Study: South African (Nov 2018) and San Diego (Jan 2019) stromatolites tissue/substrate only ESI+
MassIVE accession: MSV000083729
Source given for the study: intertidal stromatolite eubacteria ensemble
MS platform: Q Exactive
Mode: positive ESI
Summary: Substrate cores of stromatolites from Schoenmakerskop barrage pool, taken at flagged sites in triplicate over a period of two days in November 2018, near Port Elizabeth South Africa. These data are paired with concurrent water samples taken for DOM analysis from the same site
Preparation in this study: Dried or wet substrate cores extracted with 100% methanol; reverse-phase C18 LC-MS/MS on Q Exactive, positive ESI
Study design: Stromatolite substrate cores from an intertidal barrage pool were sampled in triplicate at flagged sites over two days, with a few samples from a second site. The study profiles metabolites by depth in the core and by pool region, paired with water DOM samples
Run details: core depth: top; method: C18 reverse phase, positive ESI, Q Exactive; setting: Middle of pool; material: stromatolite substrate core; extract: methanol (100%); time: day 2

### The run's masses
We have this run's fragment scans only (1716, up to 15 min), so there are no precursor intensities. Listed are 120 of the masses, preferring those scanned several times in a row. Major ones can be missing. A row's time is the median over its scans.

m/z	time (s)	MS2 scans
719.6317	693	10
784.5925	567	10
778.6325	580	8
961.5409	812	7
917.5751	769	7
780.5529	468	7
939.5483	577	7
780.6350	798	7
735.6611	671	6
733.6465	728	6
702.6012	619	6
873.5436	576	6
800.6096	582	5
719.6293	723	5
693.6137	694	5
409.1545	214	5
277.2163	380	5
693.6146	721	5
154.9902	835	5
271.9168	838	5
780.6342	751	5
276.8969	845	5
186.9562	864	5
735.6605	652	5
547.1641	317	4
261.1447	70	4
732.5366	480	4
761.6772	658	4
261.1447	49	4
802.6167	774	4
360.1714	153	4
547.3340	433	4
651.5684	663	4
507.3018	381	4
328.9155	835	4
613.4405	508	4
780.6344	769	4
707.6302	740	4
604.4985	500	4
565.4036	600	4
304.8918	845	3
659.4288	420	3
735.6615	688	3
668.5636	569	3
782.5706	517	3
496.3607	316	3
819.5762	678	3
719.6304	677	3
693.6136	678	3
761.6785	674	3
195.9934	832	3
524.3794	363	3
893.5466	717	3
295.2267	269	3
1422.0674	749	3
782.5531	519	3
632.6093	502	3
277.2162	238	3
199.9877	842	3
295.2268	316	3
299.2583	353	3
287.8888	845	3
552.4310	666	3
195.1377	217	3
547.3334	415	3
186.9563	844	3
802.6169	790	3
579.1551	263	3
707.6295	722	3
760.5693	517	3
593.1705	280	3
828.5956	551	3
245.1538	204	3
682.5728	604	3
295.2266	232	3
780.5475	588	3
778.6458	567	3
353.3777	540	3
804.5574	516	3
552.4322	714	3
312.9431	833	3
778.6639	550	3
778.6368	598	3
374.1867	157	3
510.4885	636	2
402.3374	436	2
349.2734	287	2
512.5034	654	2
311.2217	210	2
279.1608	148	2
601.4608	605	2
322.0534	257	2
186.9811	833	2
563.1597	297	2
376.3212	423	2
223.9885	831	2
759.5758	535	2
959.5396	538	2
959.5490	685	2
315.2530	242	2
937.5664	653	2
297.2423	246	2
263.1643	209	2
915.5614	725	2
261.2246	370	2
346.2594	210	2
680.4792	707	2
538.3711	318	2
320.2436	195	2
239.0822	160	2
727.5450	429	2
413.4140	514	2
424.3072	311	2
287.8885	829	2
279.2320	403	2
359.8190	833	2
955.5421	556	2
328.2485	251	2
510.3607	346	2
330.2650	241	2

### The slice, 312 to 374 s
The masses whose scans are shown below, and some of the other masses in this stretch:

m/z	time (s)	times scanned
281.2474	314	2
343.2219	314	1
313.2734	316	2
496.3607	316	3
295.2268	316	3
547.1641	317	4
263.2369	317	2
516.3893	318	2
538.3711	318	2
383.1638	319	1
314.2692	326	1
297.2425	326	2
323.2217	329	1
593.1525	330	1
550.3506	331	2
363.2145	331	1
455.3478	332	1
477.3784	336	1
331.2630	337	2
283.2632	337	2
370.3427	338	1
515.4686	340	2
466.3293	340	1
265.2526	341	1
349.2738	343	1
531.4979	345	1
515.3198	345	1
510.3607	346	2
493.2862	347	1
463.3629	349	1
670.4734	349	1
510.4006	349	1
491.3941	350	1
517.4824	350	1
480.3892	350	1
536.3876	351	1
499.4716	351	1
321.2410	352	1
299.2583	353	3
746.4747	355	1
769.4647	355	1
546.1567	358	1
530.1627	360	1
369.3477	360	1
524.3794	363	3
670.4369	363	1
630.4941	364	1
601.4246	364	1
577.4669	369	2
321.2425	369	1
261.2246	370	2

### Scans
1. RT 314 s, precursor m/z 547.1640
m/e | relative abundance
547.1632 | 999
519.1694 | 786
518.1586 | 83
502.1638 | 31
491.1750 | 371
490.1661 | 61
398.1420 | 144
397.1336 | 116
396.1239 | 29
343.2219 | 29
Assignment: Losses from the precursor: CO to 519.1694. Ranked ion formulas (unconfirmed): C21H32NaO15+, score 0.27.

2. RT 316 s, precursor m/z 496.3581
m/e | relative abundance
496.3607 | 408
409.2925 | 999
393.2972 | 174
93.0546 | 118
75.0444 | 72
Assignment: Tentative composition C26H51NNaO6+. A better scan would help confirm this. Estimated probability 0.50.
Assigned peaks: 496.3607 C26H51NNaO6+ (precursor); 409.2925 C22H42NaO5+; 393.2972 C22H42NaO4+; 93.0546 C3H9O3+; 75.0444 C3H7O2+

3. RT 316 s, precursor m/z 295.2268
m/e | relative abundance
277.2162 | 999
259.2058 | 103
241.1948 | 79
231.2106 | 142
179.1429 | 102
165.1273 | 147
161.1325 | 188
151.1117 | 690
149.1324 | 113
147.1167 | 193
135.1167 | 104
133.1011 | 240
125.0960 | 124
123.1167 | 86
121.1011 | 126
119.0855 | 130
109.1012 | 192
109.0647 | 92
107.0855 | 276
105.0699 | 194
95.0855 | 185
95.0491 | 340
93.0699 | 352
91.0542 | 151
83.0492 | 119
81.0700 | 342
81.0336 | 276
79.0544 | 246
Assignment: Ion C18H31O3+, likely [M+H]+ of C18H30O3; structure open. Estimated probability 0.98. Likely class: Fatty Acyls.
Assigned peaks: 277.2162 C18H29O2+; 259.2058 C18H27O+; 241.1948 C18H25+; 231.2106 C17H27+; 179.1429 C12H19O+; 165.1273 C11H17O+; 161.1325 C12H17+; 151.1117 C10H15O+; 149.1324 C11H17+; 147.1167 C11H15+; 135.1167 C10H15+; 133.1011 C10H13+; 125.0960 C8H13O+; 123.1167 C9H15+; 121.1011 C9H13+; 119.0855 C9H11+; 109.1012 C8H13+; 109.0647 C7H9O+; 107.0855 C8H11+; 105.0699 C8H9+; 95.0855 C7H11+; 95.0491 C6H7O+; 93.0699 C7H9+; 91.0542 C7H7+; 83.0492 C5H7O+; 81.0700 C6H9+; 81.0336 C5H5O+; 79.0544 C6H7+

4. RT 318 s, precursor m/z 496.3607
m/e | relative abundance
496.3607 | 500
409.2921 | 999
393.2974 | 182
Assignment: Tentative composition C26H51NNaO6+. A better scan would help confirm this. Estimated probability 0.73.
Assigned peaks: 496.3607 C26H51NNaO6+ (precursor); 409.2921 C22H42NaO5+; 393.2974 C22H42NaO4+

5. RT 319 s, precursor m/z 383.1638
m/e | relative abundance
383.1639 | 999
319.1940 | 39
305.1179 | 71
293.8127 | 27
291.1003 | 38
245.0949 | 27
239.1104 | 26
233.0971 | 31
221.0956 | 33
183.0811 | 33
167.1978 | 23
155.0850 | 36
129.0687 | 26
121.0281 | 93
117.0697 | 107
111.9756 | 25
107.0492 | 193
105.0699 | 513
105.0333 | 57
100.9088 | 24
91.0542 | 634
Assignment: Ion C26H23O3+, likely [M+H]+ of C26H22O3; structure open. Estimated probability 0.88.
Assigned peaks: 383.1639 C26H23O3+ (precursor); 305.1179 C20H17O3+; 291.1003 C19H15O3+; 221.0956 C16H13O+; 183.0811 C13H11O+; 155.0850 C12H11+; 121.0281 C7H5O2+; 117.0697 C9H9+; 107.0492 C7H7O+; 105.0699 C8H9+; 105.0333 C7H5O+; 91.0542 C7H7+

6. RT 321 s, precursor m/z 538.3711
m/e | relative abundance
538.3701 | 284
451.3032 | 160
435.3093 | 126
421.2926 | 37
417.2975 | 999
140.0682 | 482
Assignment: Tentative composition C28H53NNaO7+. A better scan would help confirm this. Estimated probability 0.73.
Assigned peaks: 538.3701 C28H53NNaO7+ (precursor); 451.3032 C24H44NaO6+; 417.2975 C24H42NaO4+; 140.0682 C5H11NNaO2+

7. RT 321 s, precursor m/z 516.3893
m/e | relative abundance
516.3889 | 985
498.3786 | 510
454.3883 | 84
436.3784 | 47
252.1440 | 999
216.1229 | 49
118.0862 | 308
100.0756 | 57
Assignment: Tentatively LDGCC 18:1, CCCCCCCCC=CCCCCCCCC(=O)OCC(O)COC(OCC[N+](C)(C)C)C(=O)[O-] or a related isomer (C28H53NO7, [M+H]+). Estimated probability 0.70.
Assigned peaks: 516.3889 C28H54NO7+ (precursor); 498.3786 C28H52NO6+; 454.3883 C27H52NO4+; 436.3784 C27H50NO3+; 252.1440 C10H22NO6+; 216.1229 C10H18NO4+; 118.0862 C5H12NO2+; 100.0756 C5H10NO+
Ranked candidates for C28H53NO7 [M+H]+: 0.28 LDGCC 18:1, CCCCCCCCC=CCCCCCCCC(=O)OCC(O)COC(OCC[N+](C)(C)C)C(=O)[O-]; 0.72 something else

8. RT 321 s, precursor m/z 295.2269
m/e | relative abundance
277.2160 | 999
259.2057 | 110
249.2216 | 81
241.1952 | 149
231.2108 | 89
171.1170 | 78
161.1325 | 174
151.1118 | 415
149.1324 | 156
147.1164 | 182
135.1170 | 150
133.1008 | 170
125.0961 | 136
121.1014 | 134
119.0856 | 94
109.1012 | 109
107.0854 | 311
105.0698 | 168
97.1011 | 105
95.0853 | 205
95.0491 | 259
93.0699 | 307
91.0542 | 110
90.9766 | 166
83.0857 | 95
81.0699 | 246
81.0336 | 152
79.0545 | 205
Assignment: Ion C18H31O3+, likely [M+H]+ of C18H30O3; structure open. Estimated probability 0.97. Likely class: Fatty Acyls.
Assigned peaks: 277.2160 C18H29O2+; 259.2057 C18H27O+; 249.2216 C17H29O+; 241.1952 C18H25+; 231.2108 C17H27+; 161.1325 C12H17+; 151.1118 C10H15O+; 149.1324 C11H17+; 147.1164 C11H15+; 135.1170 C10H15+; 133.1008 C10H13+; 125.0961 C8H13O+; 121.1014 C9H13+; 119.0856 C9H11+; 109.1012 C8H13+; 107.0854 C8H11+; 105.0698 C8H9+; 97.1011 C7H13+; 95.0853 C7H11+; 95.0491 C6H7O+; 93.0699 C7H9+; 91.0542 C7H7+; 83.0857 C6H11+; 81.0699 C6H9+; 81.0336 C5H5O+; 79.0545 C6H7+

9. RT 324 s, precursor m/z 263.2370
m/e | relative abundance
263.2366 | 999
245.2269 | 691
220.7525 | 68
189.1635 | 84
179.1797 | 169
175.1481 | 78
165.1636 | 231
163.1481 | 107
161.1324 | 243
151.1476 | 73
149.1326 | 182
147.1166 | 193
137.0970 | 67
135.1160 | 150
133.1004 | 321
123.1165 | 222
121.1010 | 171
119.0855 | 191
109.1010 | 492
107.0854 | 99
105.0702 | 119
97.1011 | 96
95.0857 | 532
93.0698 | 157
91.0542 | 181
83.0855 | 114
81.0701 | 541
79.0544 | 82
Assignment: The ion is C18H31O+. Estimated probability 1.00. Likely class: Fatty Acyls.
Assigned peaks: 263.2366 C18H31O+ (precursor); 245.2269 C18H29+; 189.1635 C14H21+; 179.1797 C13H23+; 175.1481 C13H19+; 165.1636 C12H21+; 163.1481 C12H19+; 161.1324 C12H17+; 151.1476 C11H19+; 149.1326 C11H17+; 147.1166 C11H15+; 137.0970 C9H13O+; 135.1160 C10H15+; 133.1004 C10H13+; 123.1165 C9H15+; 121.1010 C9H13+; 119.0855 C9H11+; 109.1010 C8H13+; 107.0854 C8H11+; 105.0702 C8H9+; 97.1011 C7H13+; 95.0857 C7H11+; 93.0698 C7H9+; 91.0542 C7H7+; 83.0855 C6H11+; 81.0701 C6H9+; 79.0544 C6H7+

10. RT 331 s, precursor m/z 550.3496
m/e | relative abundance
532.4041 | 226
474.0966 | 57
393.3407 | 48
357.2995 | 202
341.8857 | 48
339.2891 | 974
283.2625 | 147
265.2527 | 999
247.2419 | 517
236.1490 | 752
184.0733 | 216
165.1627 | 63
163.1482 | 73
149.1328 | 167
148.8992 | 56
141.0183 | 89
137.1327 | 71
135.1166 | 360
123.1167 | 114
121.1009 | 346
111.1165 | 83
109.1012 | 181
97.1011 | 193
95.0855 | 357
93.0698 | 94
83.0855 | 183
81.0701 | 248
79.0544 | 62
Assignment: Tentative composition C27H53NO8P+. Another ion of the same compound would help confirm this. Estimated probability 0.59.
Assigned peaks: 357.2995 C21H41O4+; 339.2891 C21H39O3+; 283.2625 C18H35O2+; 265.2527 C18H33O+; 247.2419 C18H31+; 236.1490 C10H22NO5+; 184.0733 C5H15NO4P+; 163.1482 C12H19+; 149.1328 C11H17+; 141.0183 C6H5O4+; 137.1327 C10H17+; 135.1166 C10H15+; 123.1167 C9H15+; 121.1009 C9H13+; 111.1165 C8H15+; 109.1012 C8H13+; 97.1011 C7H13+; 95.0855 C7H11+; 93.0698 C7H9+; 83.0855 C6H11+; 81.0701 C6H9+; 79.0544 C6H7+

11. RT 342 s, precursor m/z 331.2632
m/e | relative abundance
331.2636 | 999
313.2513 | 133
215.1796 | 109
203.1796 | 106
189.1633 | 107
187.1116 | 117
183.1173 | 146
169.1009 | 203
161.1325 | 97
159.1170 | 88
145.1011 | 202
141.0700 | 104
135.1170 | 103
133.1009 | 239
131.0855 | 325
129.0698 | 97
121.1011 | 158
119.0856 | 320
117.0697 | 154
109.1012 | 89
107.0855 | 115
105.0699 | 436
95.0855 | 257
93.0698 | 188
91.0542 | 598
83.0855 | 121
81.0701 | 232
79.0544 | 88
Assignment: Ion C22H35O2+, likely [M+H]+ of C22H34O2; structure open. Estimated probability 0.81. Likely class: Fatty Acyls.
Assigned peaks: 331.2636 C22H35O2+ (precursor); 313.2513 C22H33O+; 215.1796 C16H23+; 203.1796 C15H23+; 189.1633 C14H21+; 187.1116 C13H15O+; 169.1009 C13H13+; 161.1325 C12H17+; 159.1170 C12H15+; 145.1011 C11H13+; 141.0700 C11H9+; 135.1170 C10H15+; 133.1009 C10H13+; 131.0855 C10H11+; 129.0698 C10H9+; 121.1011 C9H13+; 119.0856 C9H11+; 117.0697 C9H9+; 109.1012 C8H13+; 107.0855 C8H11+; 105.0699 C8H9+; 95.0855 C7H11+; 93.0698 C7H9+; 91.0542 C7H7+; 83.0855 C6H11+; 81.0701 C6H9+; 79.0544 C6H7+

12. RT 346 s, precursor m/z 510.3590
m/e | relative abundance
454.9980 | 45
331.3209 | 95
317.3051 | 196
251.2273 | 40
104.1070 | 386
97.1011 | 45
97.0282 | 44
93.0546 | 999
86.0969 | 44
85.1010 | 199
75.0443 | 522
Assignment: Low-mass fragments fit 104.1070 C5H14NO+, 93.0546 C3H9O3+, 85.1010 C6H13+, 75.0443 C3H7O2+. Commonly read as 104.1070 (choline), though other structures fit. Ranked ion formulas (unconfirmed): C32H48NO4+, score 0.49.

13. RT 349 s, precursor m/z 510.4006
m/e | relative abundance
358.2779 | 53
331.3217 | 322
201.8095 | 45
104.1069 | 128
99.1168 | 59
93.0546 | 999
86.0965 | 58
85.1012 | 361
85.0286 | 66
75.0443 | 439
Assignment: Ranked ion formulas (unconfirmed): C26H56NO8+, score 0.81. Assuming C26H56NO8+: peaks explained: 331.3217 C20H43O3+, 99.1168 C7H15+, 93.0546 C3H9O3+, 85.1012 C6H13+, 85.0286 C4H5O2+, 75.0443 C3H7O2+.

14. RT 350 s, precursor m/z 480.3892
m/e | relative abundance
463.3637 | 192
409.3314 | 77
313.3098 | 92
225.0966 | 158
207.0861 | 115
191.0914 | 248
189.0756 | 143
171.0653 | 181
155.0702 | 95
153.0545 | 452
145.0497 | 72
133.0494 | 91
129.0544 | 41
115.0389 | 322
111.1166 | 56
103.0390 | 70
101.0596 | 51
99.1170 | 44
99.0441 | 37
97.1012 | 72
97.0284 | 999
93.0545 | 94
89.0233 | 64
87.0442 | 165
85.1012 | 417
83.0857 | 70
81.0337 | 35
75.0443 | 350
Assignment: Tentatively sacrotride A, CCCCCCC(C)CCCCCCCCCOCC(O)COC1C(O)C(O)C(O)C1O or a related isomer (C25H50O7, [M+NH4]+). Estimated probability 0.51.
Assigned peaks: 463.3637 C25H51O7+; 409.3314 C25H45O4+; 313.3098 C20H41O2+; 225.0966 C8H17O7+; 207.0861 C8H15O6+; 191.0914 C8H15O5+; 189.0756 C8H13O5+; 171.0653 C8H11O4+; 155.0702 C8H11O3+; 153.0545 C8H9O3+; 145.0497 C6H9O4+; 133.0494 C5H9O4+; 129.0544 C6H9O3+; 115.0389 C5H7O3+; 111.1166 C8H15+; 103.0390 C4H7O3+; 101.0596 C5H9O2+; 99.1170 C7H15+; 97.1012 C7H13+; 97.0284 C5H5O2+; 93.0545 C3H9O3+; 89.0233 C3H5O3+; 87.0442 C4H7O2+; 85.1012 C6H13+; 83.0857 C6H11+; 75.0443 C3H7O2+
Ranked candidates for C25H50O7 [M+NH4]+: 0.39 sacrotride A, CCCCCCC(C)CCCCCCCCCOCC(O)COC1C(O)C(O)C(O)C1O; 0.09 CC(C)CCCCCCCCCCCCCCOCC(O)COC1C(O)C(O)C(O)C1O; 0.52 something else

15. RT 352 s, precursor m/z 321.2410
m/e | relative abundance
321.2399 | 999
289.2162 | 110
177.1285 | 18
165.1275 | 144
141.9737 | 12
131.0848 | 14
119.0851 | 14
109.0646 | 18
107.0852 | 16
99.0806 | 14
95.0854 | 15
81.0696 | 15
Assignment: Ion C18H34NaO3+, likely [M+Na]+ of C18H34O3; structure open. Another ion of the same compound would help confirm this. Estimated probability 0.73.
Assigned peaks: 321.2399 C18H34NaO3+ (precursor); 165.1275 C11H17O+; 131.0848 C10H11+; 119.0851 C9H11+; 109.0646 C7H9O+; 107.0852 C8H11+; 99.0806 C6H11O+; 95.0854 C7H11+; 81.0696 C6H9+

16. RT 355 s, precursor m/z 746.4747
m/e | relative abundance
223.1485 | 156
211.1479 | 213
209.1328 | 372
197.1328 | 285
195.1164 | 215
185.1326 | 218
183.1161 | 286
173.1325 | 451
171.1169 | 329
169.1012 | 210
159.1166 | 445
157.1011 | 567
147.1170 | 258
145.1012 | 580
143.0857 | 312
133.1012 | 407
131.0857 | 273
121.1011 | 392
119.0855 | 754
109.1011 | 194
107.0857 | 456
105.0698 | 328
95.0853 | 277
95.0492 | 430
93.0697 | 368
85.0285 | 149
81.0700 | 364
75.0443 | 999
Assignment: Low-mass fragments fit 173.1325 C13H17+, 171.1169 C13H15+, 169.1012 C13H13+, 159.1166 C12H15+, 157.1011 C12H13+, 147.1170 C11H15+, 145.1012 C11H13+, 143.0857 C11H11+, 133.1012 C10H13+, 131.0857 C10H11+, 121.1011 C9H13+, 119.0855 C9H11+, 109.1011 C8H13+, 107.0857 C8H11+, 105.0698 C8H9+, 95.0853 C7H11+, 95.0492 C6H7O+, 93.0697 C7H9+, 85.0285 C4H5O2+, 81.0700 C6H9+, 75.0443 C3H7O2+. Ranked ion formulas (unconfirmed): C42H69NO8P+, score 0.36.

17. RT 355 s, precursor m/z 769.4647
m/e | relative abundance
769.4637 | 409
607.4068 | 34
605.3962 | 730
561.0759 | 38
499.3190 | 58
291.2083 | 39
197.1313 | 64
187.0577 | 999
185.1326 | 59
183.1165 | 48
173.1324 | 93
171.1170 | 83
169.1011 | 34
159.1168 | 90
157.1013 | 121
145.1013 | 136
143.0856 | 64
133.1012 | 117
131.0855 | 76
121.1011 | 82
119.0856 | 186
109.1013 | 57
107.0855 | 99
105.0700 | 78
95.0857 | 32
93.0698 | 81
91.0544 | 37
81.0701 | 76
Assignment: Ion C46H66NaO8+, likely [M+Na]+ of C46H66O8; structure open. Estimated probability 0.88. Likely class: Prenol lipids.
Assigned peaks: 769.4637 C46H66NaO8+ (precursor); 605.3962 C40H54NaO3+; 187.0577 C6H12NaO5+; 185.1326 C14H17+; 183.1165 C14H15+; 173.1324 C13H17+; 171.1170 C13H15+; 159.1168 C12H15+; 157.1013 C12H13+; 145.1013 C11H13+; 143.0856 C11H11+; 133.1012 C10H13+; 131.0855 C10H11+; 121.1011 C9H13+; 119.0856 C9H11+; 109.1013 C8H13+; 107.0855 C8H11+; 105.0700 C8H9+; 93.0698 C7H9+; 81.0701 C6H9+

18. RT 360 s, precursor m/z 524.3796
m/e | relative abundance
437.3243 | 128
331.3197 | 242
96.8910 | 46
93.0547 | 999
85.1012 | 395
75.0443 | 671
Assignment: Ion C26H54NO9+, likely [M+NH4]+ of C26H50O9; structure open. Estimated probability 0.79.
Assigned peaks: 331.3197 C20H43O3+; 93.0547 C3H9O3+; 85.1012 C6H13+; 75.0443 C3H7O2+
Ranked candidates for C26H50O9 [M+NH4]+: 0.07 CCCCCCCCCCCCCCCCCOCC(O)COC1OC(C(=O)O)C(O)C(O)C1O (in silico); 0.04 CC(C)CCCCCCCCCCCCCCOCC(O)COC1OC(C(=O)O)C(O)C(O)C1O (in silico); 0.89 something else

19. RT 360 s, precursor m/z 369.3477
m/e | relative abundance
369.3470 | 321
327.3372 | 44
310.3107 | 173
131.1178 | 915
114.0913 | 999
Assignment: Tentatively CCCCCCCCCCCCCCCC(=O)NCCCCNC(C)=O or a related isomer (C22H44N2O2, [M+H]+). This structure is predicted, not taken from a compound database. Estimated probability 0.79. Likely class: Carboximidic acids and derivatives.
Assigned peaks: 369.3470 C22H45N2O2+ (precursor); 327.3372 C20H43N2O+; 310.3107 C20H40NO+; 131.1178 C6H15N2O+; 114.0913 C6H12NO+

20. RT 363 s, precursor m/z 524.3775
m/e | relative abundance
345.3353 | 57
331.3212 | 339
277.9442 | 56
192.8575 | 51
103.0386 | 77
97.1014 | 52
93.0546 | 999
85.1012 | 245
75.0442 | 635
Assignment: Ion C26H54NO9+, likely [M+NH4]+ of C26H50O9; structure open. Estimated probability 0.79.
Assigned peaks: 345.3353 C21H45O3+; 331.3212 C20H43O3+; 103.0386 C4H7O3+; 97.1014 C7H13+; 93.0546 C3H9O3+; 85.1012 C6H13+; 75.0442 C3H7O2+
Ranked candidates for C26H50O9 [M+NH4]+: 0.07 CCCCCCCCCCCCCCCCCOCC(O)COC1OC(C(=O)O)C(O)C(O)C1O (in silico); 0.04 CC(C)CCCCCCCCCCCCCCOCC(O)COC1OC(C(=O)O)C(O)C(O)C1O (in silico); 0.89 something else

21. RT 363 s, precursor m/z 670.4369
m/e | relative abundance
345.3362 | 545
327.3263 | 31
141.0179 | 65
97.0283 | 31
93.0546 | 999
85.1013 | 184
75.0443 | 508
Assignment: Ranked ion formulas (unconfirmed): C32H64NO13+, score 0.75. The first would be C32H60O13 as [M+NH4]+. Assuming C32H64NO13+: assigned product ions: 345.3362 C21H45O3+, 141.0179 C6H5O4+, 93.0546 C3H9O3+, 85.1013 C6H13+, 75.0443 C3H7O2+.

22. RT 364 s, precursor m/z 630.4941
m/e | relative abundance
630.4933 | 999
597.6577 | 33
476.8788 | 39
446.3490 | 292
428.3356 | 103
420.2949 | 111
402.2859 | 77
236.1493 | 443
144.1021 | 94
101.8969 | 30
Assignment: Tentative composition C35H68NO8+.
Assigned peaks: 630.4933 C35H68NO8+ (precursor); 446.3490 C24H48NO6+; 428.3356 C24H46NO5+; 420.2949 C21H42NO7+; 402.2859 C21H40NO6+; 236.1493 C10H22NO5+; 144.1021 C7H14NO2+

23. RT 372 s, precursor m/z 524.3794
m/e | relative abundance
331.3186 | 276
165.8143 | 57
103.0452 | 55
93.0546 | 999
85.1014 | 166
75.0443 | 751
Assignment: Ion C26H54NO9+, likely [M+NH4]+ of C26H50O9; structure open. Estimated probability 0.79.
Assigned peaks: 93.0546 C3H9O3+; 85.1014 C6H13+; 75.0443 C3H7O2+
Ranked candidates for C26H50O9 [M+NH4]+: 0.07 CCCCCCCCCCCCCCCCCOCC(O)COC1OC(C(=O)O)C(O)C(O)C1O (in silico); 0.04 CC(C)CCCCCCCCCCCCCCOCC(O)COC1OC(C(=O)O)C(O)C(O)C1O (in silico); 0.89 something else

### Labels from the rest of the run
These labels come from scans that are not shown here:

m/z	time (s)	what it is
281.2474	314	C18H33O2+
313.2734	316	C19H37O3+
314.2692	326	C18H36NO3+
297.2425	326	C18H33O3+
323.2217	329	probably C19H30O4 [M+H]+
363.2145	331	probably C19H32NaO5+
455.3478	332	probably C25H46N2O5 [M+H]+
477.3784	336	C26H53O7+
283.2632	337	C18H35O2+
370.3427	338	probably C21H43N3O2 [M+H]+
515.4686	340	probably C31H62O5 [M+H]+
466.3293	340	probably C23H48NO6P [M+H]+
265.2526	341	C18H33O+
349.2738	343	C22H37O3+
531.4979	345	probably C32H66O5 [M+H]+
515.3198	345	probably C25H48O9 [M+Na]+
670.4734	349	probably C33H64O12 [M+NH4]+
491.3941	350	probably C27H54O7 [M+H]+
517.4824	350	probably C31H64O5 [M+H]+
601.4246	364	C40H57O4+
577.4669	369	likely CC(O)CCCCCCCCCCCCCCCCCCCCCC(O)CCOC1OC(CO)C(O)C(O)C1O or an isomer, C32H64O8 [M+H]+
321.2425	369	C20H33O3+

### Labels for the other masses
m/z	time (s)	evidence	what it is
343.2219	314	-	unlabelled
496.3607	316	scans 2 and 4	tentatively C26H51NNaO6+
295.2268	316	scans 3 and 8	probably C18H30O3 [M+H]+
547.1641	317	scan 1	unlabelled
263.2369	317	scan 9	C18H31O+
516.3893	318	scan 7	tentatively LDGCC 18:1 or an isomer, C28H53NO7 [M+H]+
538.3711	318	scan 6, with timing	probably [M+Na]+ of the molecule that gives 516.3893 (tentatively LDGCC 18:1 or an isomer)
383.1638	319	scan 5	probably C26H22O3 [M+H]+
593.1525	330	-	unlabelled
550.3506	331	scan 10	tentatively C27H53NO8P+
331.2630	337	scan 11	probably C22H34O2 [M+H]+
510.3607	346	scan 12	unlabelled
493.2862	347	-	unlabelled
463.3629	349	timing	probably [M+H]+ of the molecule that gives 480.3892 (tentatively sacrotride A or an isomer)
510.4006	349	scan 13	unlabelled
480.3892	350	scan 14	tentatively sacrotride A or an isomer, C25H50O7 [M+NH4]+
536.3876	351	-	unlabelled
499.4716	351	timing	probably [M+H-H2O]+ of the molecule that gives 517.4824 (C31H64O5)
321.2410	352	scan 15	probably C18H34O3 [M+Na]+
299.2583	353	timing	probably [M+H]+ of the molecule that gives 321.2410 (C18H34O3)
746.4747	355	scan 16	unlabelled
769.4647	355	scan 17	probably C46H66O8 [M+Na]+
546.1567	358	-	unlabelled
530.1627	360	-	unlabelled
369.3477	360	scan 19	tentatively CCCCCCCCCCCCCCCC(=O)NCCCCNC(C)=O or an isomer, C22H44N2O2 [M+H]+
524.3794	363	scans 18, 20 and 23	probably C26H50O9 [M+NH4]+
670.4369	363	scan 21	unlabelled
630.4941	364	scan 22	tentatively C35H68NO8+
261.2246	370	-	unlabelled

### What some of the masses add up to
- At 318 s, 2 masses probably come from one molecule, tentatively LDGCC 18:1 or an isomer (C28H53NO7): 516.3893 [M+H]+ and 538.3711 [M+Na]+.
- At 350 s, 2 masses probably come from one molecule, C31H64O5: 517.4824 [M+H]+ and 499.4716 [M+H-H2O]+.
- At 350 s, 2 masses probably come from one molecule, tentatively sacrotride A or an isomer (C25H50O7): 480.3892 [M+NH4]+ and 463.3629 [M+H]+.
- At 352 s, 2 masses probably come from one molecule, C18H34O3: 321.2410 [M+Na]+ and 299.2583 [M+H]+.